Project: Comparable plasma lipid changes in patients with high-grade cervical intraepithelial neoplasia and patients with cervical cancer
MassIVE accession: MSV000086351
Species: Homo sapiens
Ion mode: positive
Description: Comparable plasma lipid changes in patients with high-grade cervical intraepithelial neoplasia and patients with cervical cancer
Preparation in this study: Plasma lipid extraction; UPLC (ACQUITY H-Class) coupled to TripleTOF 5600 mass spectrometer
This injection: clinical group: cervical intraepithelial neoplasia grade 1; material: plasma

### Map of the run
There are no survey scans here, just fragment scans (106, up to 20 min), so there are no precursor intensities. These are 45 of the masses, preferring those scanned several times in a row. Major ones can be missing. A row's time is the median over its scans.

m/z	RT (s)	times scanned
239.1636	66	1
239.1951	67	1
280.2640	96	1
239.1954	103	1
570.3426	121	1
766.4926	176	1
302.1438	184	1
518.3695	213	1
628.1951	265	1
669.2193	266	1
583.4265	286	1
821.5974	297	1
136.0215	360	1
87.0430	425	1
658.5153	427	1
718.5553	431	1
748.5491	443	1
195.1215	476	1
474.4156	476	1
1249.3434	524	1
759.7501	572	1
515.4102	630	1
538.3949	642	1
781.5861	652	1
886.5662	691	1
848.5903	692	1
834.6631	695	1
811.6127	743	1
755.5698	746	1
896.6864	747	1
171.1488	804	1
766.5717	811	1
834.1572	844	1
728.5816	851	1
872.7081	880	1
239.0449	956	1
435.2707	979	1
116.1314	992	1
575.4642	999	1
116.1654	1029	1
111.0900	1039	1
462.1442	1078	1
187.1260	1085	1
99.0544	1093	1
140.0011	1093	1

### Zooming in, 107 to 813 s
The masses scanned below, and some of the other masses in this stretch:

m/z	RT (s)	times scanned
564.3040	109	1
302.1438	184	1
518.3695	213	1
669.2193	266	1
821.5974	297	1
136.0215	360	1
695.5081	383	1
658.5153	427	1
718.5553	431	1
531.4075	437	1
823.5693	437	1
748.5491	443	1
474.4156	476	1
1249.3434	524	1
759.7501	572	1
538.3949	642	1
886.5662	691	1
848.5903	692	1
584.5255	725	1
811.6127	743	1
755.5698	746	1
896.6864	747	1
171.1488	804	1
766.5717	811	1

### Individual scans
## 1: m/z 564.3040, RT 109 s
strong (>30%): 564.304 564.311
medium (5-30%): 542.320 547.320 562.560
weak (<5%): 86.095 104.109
Best ion formula, uncertain: C28H48NNaO7P+. This ion alone may not settle the call.

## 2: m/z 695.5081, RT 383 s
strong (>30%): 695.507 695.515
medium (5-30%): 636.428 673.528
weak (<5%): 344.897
Likely inorganic or metal-containing ion.

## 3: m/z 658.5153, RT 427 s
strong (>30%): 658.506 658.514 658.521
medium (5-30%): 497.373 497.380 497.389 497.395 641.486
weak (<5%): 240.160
Best ion formula, uncertain: C37H73NO6P+. This ion alone may not settle the call.

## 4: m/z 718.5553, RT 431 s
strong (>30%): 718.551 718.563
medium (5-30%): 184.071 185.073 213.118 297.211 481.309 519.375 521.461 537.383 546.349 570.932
Tentatively the lipid SM 34:2;O3 (C39H77N2O7P, [M+H]+). The selected precursor is its M+1 isotope peak.

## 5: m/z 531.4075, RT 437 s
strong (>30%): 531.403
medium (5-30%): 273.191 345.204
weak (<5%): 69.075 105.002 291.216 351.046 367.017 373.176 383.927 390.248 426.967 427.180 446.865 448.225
Best ion formula, uncertain: C30H59O5S+. This scan alone may not settle the call.

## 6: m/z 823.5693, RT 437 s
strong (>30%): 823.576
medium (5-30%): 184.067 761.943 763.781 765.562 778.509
Best ion formula, uncertain: C46H81NO9P+. The selected precursor is its M+1 isotope peak.

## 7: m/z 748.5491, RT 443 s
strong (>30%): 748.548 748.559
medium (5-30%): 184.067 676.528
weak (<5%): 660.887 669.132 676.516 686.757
Tentatively the lipid PS O-34:1 (C40H78NO9P, [M+H]+).

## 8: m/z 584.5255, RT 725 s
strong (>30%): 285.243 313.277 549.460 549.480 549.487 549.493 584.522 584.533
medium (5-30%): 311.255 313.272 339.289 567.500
Best ion formula, uncertain: C35H70NO5+. This scan alone may not settle the call.

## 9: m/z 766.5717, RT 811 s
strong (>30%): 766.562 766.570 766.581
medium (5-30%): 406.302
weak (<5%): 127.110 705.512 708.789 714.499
Best ion formula, uncertain: C44H81NO7P+.

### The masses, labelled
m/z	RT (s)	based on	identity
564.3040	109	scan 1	tentatively C28H48NNaO7P+
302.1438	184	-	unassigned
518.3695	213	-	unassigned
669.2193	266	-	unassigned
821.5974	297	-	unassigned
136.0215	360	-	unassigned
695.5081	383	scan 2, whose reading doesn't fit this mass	unassigned
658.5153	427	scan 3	tentatively C37H73NO6P+
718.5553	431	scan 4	perhaps an isotope peak of C39H78N2O7P+
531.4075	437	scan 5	tentatively C30H59O5S+
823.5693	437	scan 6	perhaps an isotope peak of C46H81NO9P+
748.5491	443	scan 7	tentatively PS O-34:1, C40H78NO9P [M+H]+
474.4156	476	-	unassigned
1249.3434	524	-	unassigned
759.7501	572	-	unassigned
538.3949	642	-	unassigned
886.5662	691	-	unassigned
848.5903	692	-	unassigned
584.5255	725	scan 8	tentatively C35H70NO5+
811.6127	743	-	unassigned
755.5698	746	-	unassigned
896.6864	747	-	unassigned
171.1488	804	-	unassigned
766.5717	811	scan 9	tentatively C44H81NO7P+